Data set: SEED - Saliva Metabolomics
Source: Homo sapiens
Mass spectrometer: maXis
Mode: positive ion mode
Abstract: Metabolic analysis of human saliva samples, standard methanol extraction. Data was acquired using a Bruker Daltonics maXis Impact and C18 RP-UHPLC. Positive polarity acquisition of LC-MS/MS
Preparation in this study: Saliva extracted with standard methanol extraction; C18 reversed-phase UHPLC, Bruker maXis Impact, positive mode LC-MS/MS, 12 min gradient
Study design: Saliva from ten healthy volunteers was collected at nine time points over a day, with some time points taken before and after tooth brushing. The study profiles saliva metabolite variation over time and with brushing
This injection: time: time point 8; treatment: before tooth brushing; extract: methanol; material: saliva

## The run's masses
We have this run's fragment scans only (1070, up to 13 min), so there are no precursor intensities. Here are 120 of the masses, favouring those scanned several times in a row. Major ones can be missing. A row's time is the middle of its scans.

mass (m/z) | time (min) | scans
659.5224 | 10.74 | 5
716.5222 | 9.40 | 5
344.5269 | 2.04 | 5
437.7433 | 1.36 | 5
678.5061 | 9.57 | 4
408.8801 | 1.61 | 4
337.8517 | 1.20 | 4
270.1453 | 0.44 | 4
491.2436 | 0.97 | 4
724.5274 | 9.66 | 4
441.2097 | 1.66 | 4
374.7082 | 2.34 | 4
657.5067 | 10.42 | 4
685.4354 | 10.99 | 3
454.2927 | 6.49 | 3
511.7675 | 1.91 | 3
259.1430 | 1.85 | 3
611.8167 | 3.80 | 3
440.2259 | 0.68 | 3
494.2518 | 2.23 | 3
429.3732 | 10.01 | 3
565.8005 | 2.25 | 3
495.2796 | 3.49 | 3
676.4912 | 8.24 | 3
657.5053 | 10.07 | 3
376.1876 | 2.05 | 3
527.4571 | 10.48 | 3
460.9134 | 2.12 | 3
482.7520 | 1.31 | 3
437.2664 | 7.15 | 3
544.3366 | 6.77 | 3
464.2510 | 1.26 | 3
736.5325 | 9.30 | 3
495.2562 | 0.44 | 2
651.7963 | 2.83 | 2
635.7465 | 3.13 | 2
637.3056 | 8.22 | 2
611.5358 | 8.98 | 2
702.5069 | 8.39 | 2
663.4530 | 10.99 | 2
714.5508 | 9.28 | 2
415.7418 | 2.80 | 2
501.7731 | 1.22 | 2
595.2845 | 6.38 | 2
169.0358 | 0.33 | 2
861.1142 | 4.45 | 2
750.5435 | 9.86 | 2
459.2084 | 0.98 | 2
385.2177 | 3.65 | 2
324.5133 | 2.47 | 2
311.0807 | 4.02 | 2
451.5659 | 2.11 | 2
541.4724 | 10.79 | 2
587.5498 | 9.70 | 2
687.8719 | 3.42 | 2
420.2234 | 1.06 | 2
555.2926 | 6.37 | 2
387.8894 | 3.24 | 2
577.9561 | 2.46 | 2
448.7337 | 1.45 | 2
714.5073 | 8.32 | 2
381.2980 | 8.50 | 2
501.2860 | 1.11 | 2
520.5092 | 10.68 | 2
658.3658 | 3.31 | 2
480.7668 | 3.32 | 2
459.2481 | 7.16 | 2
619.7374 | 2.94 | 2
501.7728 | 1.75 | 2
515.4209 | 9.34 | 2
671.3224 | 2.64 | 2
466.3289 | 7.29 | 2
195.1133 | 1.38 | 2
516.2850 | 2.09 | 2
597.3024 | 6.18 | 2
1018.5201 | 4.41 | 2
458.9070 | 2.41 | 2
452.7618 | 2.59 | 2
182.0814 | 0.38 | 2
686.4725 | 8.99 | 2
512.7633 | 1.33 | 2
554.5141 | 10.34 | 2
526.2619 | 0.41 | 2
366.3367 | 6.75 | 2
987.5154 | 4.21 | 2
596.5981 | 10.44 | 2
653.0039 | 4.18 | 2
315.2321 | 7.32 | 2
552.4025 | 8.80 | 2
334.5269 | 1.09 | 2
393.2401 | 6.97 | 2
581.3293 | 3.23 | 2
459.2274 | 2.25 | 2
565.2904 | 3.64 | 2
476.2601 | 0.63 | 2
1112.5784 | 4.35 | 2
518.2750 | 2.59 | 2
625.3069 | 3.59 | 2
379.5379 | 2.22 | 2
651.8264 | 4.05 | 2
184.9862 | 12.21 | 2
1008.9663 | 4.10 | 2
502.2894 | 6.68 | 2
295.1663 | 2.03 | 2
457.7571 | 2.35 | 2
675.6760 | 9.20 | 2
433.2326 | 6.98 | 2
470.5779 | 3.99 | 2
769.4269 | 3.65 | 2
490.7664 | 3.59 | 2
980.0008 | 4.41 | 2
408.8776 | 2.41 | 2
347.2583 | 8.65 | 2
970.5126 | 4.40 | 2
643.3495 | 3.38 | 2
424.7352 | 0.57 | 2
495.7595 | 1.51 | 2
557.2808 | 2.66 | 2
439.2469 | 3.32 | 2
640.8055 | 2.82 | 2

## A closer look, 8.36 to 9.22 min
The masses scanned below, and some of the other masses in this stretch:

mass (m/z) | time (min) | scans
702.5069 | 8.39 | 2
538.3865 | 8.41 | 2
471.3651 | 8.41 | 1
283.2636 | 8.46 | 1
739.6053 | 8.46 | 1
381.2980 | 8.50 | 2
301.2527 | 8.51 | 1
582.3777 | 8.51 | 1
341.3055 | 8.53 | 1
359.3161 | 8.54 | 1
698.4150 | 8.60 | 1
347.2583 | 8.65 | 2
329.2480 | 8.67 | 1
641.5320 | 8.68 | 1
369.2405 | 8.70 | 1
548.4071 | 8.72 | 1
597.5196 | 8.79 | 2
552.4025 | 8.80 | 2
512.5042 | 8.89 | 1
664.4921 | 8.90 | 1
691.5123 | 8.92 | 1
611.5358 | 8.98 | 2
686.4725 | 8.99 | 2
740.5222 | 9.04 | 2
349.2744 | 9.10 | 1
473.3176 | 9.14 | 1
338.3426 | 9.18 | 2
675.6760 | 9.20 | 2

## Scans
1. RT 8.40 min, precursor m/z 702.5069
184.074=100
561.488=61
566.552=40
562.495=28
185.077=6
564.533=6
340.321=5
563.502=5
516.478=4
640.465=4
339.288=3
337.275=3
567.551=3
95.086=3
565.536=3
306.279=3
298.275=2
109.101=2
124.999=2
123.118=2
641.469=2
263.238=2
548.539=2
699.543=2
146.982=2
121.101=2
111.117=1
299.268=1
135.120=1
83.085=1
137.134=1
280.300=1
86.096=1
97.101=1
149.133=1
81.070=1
The ion is C38H73NO8P+. Class: Glycerophospholipids.
Annotated peaks:
  566.552 C36H72NO3+
  564.533 C36H70NO3+
  563.502 C36H67O4+
  562.495 C32H69NO4P+
  561.488 C36H65O4+
  340.321 C21H42NO2+
  184.074 C5H15NO4P+

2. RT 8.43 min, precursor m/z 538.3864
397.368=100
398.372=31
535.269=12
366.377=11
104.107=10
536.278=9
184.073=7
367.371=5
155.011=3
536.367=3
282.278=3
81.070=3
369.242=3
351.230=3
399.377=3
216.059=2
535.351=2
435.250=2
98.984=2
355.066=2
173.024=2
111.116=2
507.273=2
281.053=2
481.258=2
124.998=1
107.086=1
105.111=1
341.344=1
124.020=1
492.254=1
The ion is C27H57NO7P+. Class: Glycerophospholipids.
Annotated peaks:
  397.368 C25H49O3+
  184.073 C5H15NO4P+
  104.107 C5H14NO+

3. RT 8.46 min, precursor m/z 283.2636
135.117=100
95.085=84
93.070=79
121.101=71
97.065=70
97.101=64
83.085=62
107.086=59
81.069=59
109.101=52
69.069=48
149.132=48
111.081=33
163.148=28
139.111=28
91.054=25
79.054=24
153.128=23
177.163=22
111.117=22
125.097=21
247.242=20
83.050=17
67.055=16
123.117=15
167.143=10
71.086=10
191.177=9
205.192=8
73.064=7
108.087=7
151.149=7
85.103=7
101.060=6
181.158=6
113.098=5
C18H35O2+; most likely C18H34O2 as [M+H]+. No structure assigned. Class: Fatty Acyls.
Annotated peaks:
  247.242 C18H31+
  181.158 C12H21O+
  167.143 C11H19O+
  153.128 C10H17O+
  151.149 C11H19+
  149.132 C11H17+
  139.111 C9H15O+
  135.117 C10H15+
  125.097 C8H13O+
  123.117 C9H15+
  121.101 C9H13+
  111.117 C8H15+
  111.081 C7H11O+
  109.101 C8H13+
  107.086 C8H11+
  101.060 C5H9O2+
  97.101 C7H13+
  97.065 C6H9O+
  95.085 C7H11+
  93.070 C7H9+
  91.054 C7H7+
  83.085 C6H11+
  83.050 C5H7O+
  81.069 C6H9+
  79.054 C6H7+
  73.064 C4H9O+
  71.086 C5H11+
  69.069 C5H9+
  67.055 C5H7+

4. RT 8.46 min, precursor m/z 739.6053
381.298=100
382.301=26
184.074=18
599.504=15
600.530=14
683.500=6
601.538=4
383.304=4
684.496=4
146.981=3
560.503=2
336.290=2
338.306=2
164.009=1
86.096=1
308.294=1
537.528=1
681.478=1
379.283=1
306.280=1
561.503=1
The ion is C42H84NaO8+.
Annotated peaks:
  601.538 C36H73O6+

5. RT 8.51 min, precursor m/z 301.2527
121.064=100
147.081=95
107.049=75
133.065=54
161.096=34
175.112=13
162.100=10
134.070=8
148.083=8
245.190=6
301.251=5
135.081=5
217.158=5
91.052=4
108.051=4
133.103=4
Tentative composition C21H33O+.
Annotated peaks:
  301.251 C21H33O+ precursor
  245.190 C17H25O+
  217.158 C15H21O+
  175.112 C12H15O+
  161.096 C11H13O+
  147.081 C10H11O+
  135.081 C9H11O+
  133.065 C9H9O+
  121.064 C8H9O+
  107.049 C7H7O+
Structure candidates for C21H32O [M+H]+, most likely first:
  3-[(2E,5E)-pentadeca-2,5-dienyl]phenol, CCCCCCCCCC=CCC=CCc1cccc(O)c1 (23%)
  none of these (77%)

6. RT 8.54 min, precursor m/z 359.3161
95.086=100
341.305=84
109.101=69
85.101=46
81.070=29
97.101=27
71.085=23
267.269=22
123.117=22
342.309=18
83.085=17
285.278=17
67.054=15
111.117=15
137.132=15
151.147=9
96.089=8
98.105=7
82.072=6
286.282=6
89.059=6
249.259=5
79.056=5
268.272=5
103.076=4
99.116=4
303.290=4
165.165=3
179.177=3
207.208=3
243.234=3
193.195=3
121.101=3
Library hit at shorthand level: MG 18:0 | C21H42O4 | [M+H]+.
Annotated peaks:
  341.305 C21H41O3+
  285.278 C18H37O2+
  267.269 C18H35O+
  249.259 C18H33+
  165.165 C12H21+
  137.132 C10H17+
  123.117 C9H15+
  121.101 C9H13+
  111.117 C8H15+
  109.101 C8H13+
  103.076 C5H11O2+
  99.116 C7H15+
  97.101 C7H13+
  95.086 C7H11+
  85.101 C6H13+
  83.085 C6H11+
  81.070 C6H9+
  71.085 C5H11+
  67.054 C5H7+

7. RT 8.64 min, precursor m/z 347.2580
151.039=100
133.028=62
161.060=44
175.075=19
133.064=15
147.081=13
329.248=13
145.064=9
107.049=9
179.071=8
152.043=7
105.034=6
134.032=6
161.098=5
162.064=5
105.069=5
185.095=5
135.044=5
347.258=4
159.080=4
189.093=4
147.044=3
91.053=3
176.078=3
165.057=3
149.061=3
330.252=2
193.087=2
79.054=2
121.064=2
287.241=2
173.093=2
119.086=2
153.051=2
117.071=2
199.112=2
Level 3: C22H34O3 | [M+H]+ | Ginkgolic acid or isomer | CCCCCCC=CCCCCCCCc1cccc(O)c1C(=O)O Chain isomers are possible.
Annotated peaks:
  347.258 C22H35O3+ precursor
  329.248 C22H33O2+
  193.087 C11H13O3+
  185.095 C13H13O+
  179.071 C10H11O3+
  175.075 C11H11O2+
  161.060 C10H9O2+
  159.080 C11H11O+
  151.039 C8H7O3+
  147.081 C10H11O+
  145.064 C10H9O+
  135.044 C8H7O2+
  133.064 C9H9O+
  133.028 C8H5O2+
  117.071 C9H9+
  107.049 C7H7O+

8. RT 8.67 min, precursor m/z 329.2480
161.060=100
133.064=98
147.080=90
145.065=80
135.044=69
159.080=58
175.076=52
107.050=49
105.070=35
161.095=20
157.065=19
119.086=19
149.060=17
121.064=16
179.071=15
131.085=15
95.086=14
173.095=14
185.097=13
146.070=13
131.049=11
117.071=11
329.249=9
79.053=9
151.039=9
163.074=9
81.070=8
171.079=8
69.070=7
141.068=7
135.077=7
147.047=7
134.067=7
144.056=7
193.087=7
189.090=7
Elutes with scan 7, and together they fit one molecule, C22H34O3, as [M+H]+ there and [M+H-H2O]+ here. [M+H-H2O]+ of C22H34O3; a weak lead is Ginkgolic acid, CCCCCCC=CCCCCCCCc1cccc(O)c1C(=O)O or something close to it.
Annotated peaks:
  329.249 C22H33O2+ precursor
  189.090 C12H13O2+
  175.076 C11H11O2+
  173.095 C12H13O+
  171.079 C12H11O+
  161.095 C11H13O+
  161.060 C10H9O2+
  159.080 C11H11O+
  157.065 C11H9O+
  149.060 C9H9O2+
  147.080 C10H11O+
  145.065 C10H9O+
  135.044 C8H7O2+
  133.064 C9H9O+
  131.085 C10H11+
  131.049 C9H7O+
  121.064 C8H9O+
  119.086 C9H11+
  107.050 C7H7O+
  105.070 C8H9+
  95.086 C7H11+
  81.070 C6H9+
  79.053 C6H7+
  69.070 C5H9+

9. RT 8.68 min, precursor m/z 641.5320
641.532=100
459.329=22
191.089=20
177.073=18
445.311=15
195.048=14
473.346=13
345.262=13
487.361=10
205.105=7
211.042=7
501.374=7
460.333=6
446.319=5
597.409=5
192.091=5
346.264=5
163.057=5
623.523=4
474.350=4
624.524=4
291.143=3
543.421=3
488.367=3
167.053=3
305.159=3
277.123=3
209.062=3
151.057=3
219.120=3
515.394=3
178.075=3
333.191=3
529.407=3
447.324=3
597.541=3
Precursor loses H2O to 623.523, CO2 to 597.541. No confident formula. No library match.

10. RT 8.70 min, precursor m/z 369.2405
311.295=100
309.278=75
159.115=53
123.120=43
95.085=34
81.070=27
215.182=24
Elutes with scan 7, and the two masses fit one molecule, C22H34O3, as [M+H]+ there and [M+Na]+ here. So this ion is probably C22H34NaO3+.

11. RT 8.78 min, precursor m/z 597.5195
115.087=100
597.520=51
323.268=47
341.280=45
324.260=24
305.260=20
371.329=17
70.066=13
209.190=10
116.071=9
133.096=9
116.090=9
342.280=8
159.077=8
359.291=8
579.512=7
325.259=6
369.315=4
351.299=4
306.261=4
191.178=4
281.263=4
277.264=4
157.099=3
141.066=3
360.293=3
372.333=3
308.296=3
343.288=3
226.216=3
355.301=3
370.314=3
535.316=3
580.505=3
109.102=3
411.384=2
C35H69N2O5+; most likely C35H68N2O5 as [M+H]+. No structure assigned. Class: Carboxylic acids and derivatives.
Annotated peaks:
  597.520 C35H69N2O5+ precursor
  579.512 C35H67N2O4+
  359.291 C19H39N2O4+
  351.299 C21H39N2O2+
  341.280 C19H37N2O3+
  323.268 C19H35N2O2+
  305.260 C19H33N2O+
  209.190 C14H25O+
  159.077 C6H11N2O3+
  133.096 C5H13N2O2+
  116.071 C5H10NO2+
  115.087 C5H11N2O+
  70.066 C4H8N+
Structure candidates for C35H68N2O5 [M+H]+, most likely first:
  CCCCCCCCCCCCCCCC(=O)OC(CCCCCCCCCCC)CC(=O)NC(CCCN)C(=O)O (in silico) (19%)
  CCCCCCCCCCCCCCCC(=O)OC(CCCCCC)CCCCCCC(=O)NC(CCCN)C(=O)O (4%)
  CCCCCCCCCCCCCCCC(=O)NCCCC(NC(=O)CC(O)CCCCCCCCCCC)C(=O)O (in silico) (3%)
  none of these (74%)

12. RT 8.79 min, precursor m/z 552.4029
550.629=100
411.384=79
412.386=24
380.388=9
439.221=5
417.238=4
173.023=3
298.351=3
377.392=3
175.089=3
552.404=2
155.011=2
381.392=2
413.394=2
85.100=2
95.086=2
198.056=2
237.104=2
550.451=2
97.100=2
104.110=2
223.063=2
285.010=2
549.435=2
LPE 23:0, C28H58NO7P, [M+H]+; lysophosphatidylethanolamine by its class-specific fragments.
Annotated peaks:
  552.404 C28H59NO7P+ precursor
  411.384 C26H51O3+
  380.388 C25H50NO+

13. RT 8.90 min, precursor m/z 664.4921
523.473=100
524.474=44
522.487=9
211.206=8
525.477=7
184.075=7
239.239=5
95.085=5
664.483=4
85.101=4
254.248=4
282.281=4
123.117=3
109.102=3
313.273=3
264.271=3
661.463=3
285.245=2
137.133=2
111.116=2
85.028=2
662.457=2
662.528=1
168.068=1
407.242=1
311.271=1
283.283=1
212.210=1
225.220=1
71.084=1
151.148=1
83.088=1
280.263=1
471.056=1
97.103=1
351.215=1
The ion is C35H71NO8P+.
Annotated peaks:
  523.473 C33H63O4+
  522.487 C33H64NO3+
  211.206 C14H27O+
  184.075 C12H10NO+
  95.085 C7H11+
  85.101 C6H13+

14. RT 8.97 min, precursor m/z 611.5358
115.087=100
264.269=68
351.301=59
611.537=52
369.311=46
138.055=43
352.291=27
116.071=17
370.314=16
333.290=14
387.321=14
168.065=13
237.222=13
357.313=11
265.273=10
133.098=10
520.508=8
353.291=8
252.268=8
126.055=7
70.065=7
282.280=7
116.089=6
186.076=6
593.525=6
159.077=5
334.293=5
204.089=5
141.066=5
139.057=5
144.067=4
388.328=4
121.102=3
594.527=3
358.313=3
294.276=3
Tentative composition C36H71N2O5+.
Annotated peaks:
  611.537 C36H71N2O5+ precursor
  593.525 C36H69N2O4+
  520.508 C34H66NO2+
  387.321 C21H43N2O4+
  369.311 C21H41N2O3+
  357.313 C20H41N2O3+
  351.301 C21H39N2O2+
  333.290 C21H37N2O+
  282.280 C18H36NO+
  264.269 C18H34N+
  252.268 C17H34N+
  237.222 C16H29O+
  186.076 C8H12NO4+
  168.065 C8H10NO3+
  159.077 C6H11N2O3+
  141.066 C6H9N2O2+
  138.055 C7H8NO2+
  133.098 C5H13N2O2+
  126.055 C6H8NO2+
  116.071 C5H10NO2+
  115.087 C5H11N2O+
  70.065 C4H8N+
Structure candidates for C36H70N2O5 [M+H]+, most likely first:
  CCCCCCCCCCCCCC(CC(=O)NC(CCCN)C(=O)O)OC(=O)CCCCCCCCCCCC(C)C (in silico) (8%)
  CC(C)CCCCCCCCCCCC(=O)OC(CCCCCCCCCCC(C)C)CC(=O)NC(CCCN)C(=O)O (in silico) (6%)
  none of these (86%)

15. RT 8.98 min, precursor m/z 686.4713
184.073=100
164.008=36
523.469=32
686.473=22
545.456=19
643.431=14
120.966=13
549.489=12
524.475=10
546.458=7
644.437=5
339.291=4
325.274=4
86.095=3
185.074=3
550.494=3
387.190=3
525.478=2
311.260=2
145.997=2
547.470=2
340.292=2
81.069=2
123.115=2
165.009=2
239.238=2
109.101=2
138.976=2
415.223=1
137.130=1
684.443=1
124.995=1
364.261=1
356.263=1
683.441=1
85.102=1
The ion is C35H70NNaO8P+. Class: Glycerophospholipids.
Annotated peaks:
  686.473 C35H70NNaO8P+ precursor
  643.431 C33H65NaO8P+
  545.456 C33H62NaO4+
  339.291 C21H39O3+
  164.008 C2H8NNaO4P+

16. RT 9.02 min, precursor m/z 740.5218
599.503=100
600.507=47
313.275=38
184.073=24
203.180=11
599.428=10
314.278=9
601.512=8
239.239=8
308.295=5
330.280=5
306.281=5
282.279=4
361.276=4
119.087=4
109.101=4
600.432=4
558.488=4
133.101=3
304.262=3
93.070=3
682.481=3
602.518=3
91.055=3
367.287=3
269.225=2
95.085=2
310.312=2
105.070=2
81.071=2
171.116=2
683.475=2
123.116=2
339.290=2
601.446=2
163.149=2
The ion is C41H75NO8P+. Class: Glycerophospholipids.
Annotated peaks:
  599.503 C39H67O4+
  599.428 C33H62NO6P+•
  330.280 C22H36NO+
  313.275 C19H37O3+
  308.295 C20H38NO+
  306.281 C20H36NO+
  282.279 C18H36NO+
  203.180 C15H23+
  184.073 C5H15NO4P+
  109.101 C8H13+

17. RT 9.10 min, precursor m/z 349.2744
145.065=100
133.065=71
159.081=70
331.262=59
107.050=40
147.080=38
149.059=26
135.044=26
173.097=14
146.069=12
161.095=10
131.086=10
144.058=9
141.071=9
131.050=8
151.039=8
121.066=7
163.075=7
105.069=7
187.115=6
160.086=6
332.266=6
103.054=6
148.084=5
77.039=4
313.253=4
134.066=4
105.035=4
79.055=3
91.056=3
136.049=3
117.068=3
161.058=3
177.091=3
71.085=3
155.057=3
[M+H]+ of C22H36O3; probably Anacardic acid, CCCCCCCCCCCCCCCc1cccc(O)c1C(=O)O or a near isomer.
Annotated peaks:
  331.262 C22H35O2+
  313.253 C22H33O+
  173.097 C12H13O+
  163.075 C10H11O2+
  161.095 C11H13O+
  159.081 C11H11O+
  151.039 C8H7O3+
  149.059 C9H9O2+
  147.080 C10H11O+
  145.065 C10H9O+
  141.071 C11H9+
  135.044 C8H7O2+
  133.065 C9H9O+
  131.086 C10H11+
  131.050 C9H7O+
  107.050 C7H7O+
  103.054 C8H7+
  77.039 C6H5+

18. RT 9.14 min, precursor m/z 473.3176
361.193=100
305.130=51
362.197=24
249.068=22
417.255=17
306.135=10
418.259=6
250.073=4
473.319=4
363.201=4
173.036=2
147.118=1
C29H46O3P+; most likely C29H45O3P as [M+H]+. No structure assigned.
Annotated peaks:
  473.319 C29H46O3P+ precursor
  417.255 C25H38O3P+
  361.193 C21H30O3P+
  305.130 C17H22O3P+
  249.068 C13H14O3P+
Structure candidates for C29H45O3P [M+H]+, most likely first:
  CC(C)(C)c1ccc(OP(C)(=O)Oc2ccc(C(C)(C)C)cc2C(C)(C)C)c(C(C)(C)C)c1 (25%)
  bis(2,4-ditert-butylphenyl) methyl phosphite, COP(Oc1ccc(C(C)(C)C)cc1C(C)(C)C)Oc1ccc(C(C)(C)C)cc1C(C)(C)C (14%)
  Cc1cc(C(C)(C)C)c(OP(O)Oc2ccc(C(C)(C)C)cc2C(C)(C)C)c(C(C)(C)C)c1 (11%)
  none of these (50%)

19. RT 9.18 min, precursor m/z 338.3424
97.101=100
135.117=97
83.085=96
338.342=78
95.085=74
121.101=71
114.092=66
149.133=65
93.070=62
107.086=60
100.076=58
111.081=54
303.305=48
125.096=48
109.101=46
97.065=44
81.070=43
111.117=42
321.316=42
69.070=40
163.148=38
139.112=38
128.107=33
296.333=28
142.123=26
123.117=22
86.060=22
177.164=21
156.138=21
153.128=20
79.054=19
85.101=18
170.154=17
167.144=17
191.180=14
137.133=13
The ion is C22H44NO+.
Annotated peaks:
  338.342 C22H44NO+ precursor
  321.316 C22H41O+
  303.305 C22H39+
  296.333 C20H42N+
  177.164 C13H21+
  170.154 C10H20NO+
  163.148 C12H19+
  156.138 C9H18NO+
  153.128 C10H17O+
  149.133 C11H17+
  142.123 C8H16NO+
  139.112 C9H15O+
  137.133 C10H17+
  135.117 C10H15+
  128.107 C7H14NO+
  125.096 C8H13O+
  123.117 C9H15+
  121.101 C9H13+
  114.092 C6H12NO+
  111.117 C8H15+
  111.081 C7H11O+
  109.101 C8H13+
  107.086 C8H11+
  100.076 C5H10NO+
  97.101 C7H13+
  97.065 C6H9O+
  95.085 C7H11+
  93.070 C7H9+
  86.060 C4H8NO+
  85.101 C6H13+
  83.085 C6H11+
  81.070 C6H9+
  79.054 C6H7+
  69.070 C5H9+

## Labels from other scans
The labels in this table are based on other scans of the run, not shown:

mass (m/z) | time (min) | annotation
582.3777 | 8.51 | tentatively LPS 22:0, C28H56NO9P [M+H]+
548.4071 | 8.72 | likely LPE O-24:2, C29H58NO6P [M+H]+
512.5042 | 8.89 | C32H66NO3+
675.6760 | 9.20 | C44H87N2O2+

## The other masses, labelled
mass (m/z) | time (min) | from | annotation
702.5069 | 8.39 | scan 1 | C38H73NO8P+
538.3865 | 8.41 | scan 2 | C27H57NO7P+
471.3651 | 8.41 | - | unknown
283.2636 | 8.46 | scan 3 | probably C18H34O2 [M+H]+
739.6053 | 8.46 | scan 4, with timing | probably [2M+Na]+ of the molecule that gives 359.3161 (putatively MG 18:0)
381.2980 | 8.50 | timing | probably [M+Na]+ of the molecule that gives 359.3161 (putatively MG 18:0)
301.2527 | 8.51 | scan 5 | tentatively C21H33O+
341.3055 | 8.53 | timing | probably [M+H-H2O]+ of the molecule that gives 359.3161 (putatively MG 18:0)
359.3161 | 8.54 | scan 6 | putatively MG 18:0, C21H42O4 [M+H]+
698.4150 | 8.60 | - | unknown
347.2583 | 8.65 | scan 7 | tentatively Ginkgolic acid or an isomer, C22H34O3 [M+H]+
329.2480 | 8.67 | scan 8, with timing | probably [M+H-H2O]+ of the molecule that gives 347.2583 (tentatively Ginkgolic acid or an isomer)
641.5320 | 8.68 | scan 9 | unknown
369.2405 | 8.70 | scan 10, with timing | probably [M+Na]+ of the molecule that gives 347.2583 (tentatively Ginkgolic acid or an isomer)
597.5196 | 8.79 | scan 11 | probably C35H68N2O5 [M+H]+
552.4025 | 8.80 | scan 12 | LPE 23:0, C28H58NO7P [M+H]+
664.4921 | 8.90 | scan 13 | C35H71NO8P+
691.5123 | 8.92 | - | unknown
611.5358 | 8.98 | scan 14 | tentatively C36H71N2O5+
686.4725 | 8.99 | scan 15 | C35H70NNaO8P+
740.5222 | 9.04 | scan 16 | C41H75NO8P+
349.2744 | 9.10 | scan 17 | likely Anacardic acid or an isomer, C22H36O3 [M+H]+
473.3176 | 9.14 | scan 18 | probably C29H45O3P [M+H]+
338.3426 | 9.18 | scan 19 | C22H44NO+

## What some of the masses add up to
- At 8.54 min, 4 masses probably come from one molecule, putatively MG 18:0 (C21H42O4): 359.3161 [M+H]+, 381.2980 [M+Na]+, 341.3055 [M+H-H2O]+ and 739.6053 [2M+Na]+.
- At 8.65 min, 3 masses probably come from one molecule, tentatively Ginkgolic acid or an isomer (C22H34O3): 347.2583 [M+H]+, 369.2405 [M+Na]+ and 329.2480 [M+H-H2O]+.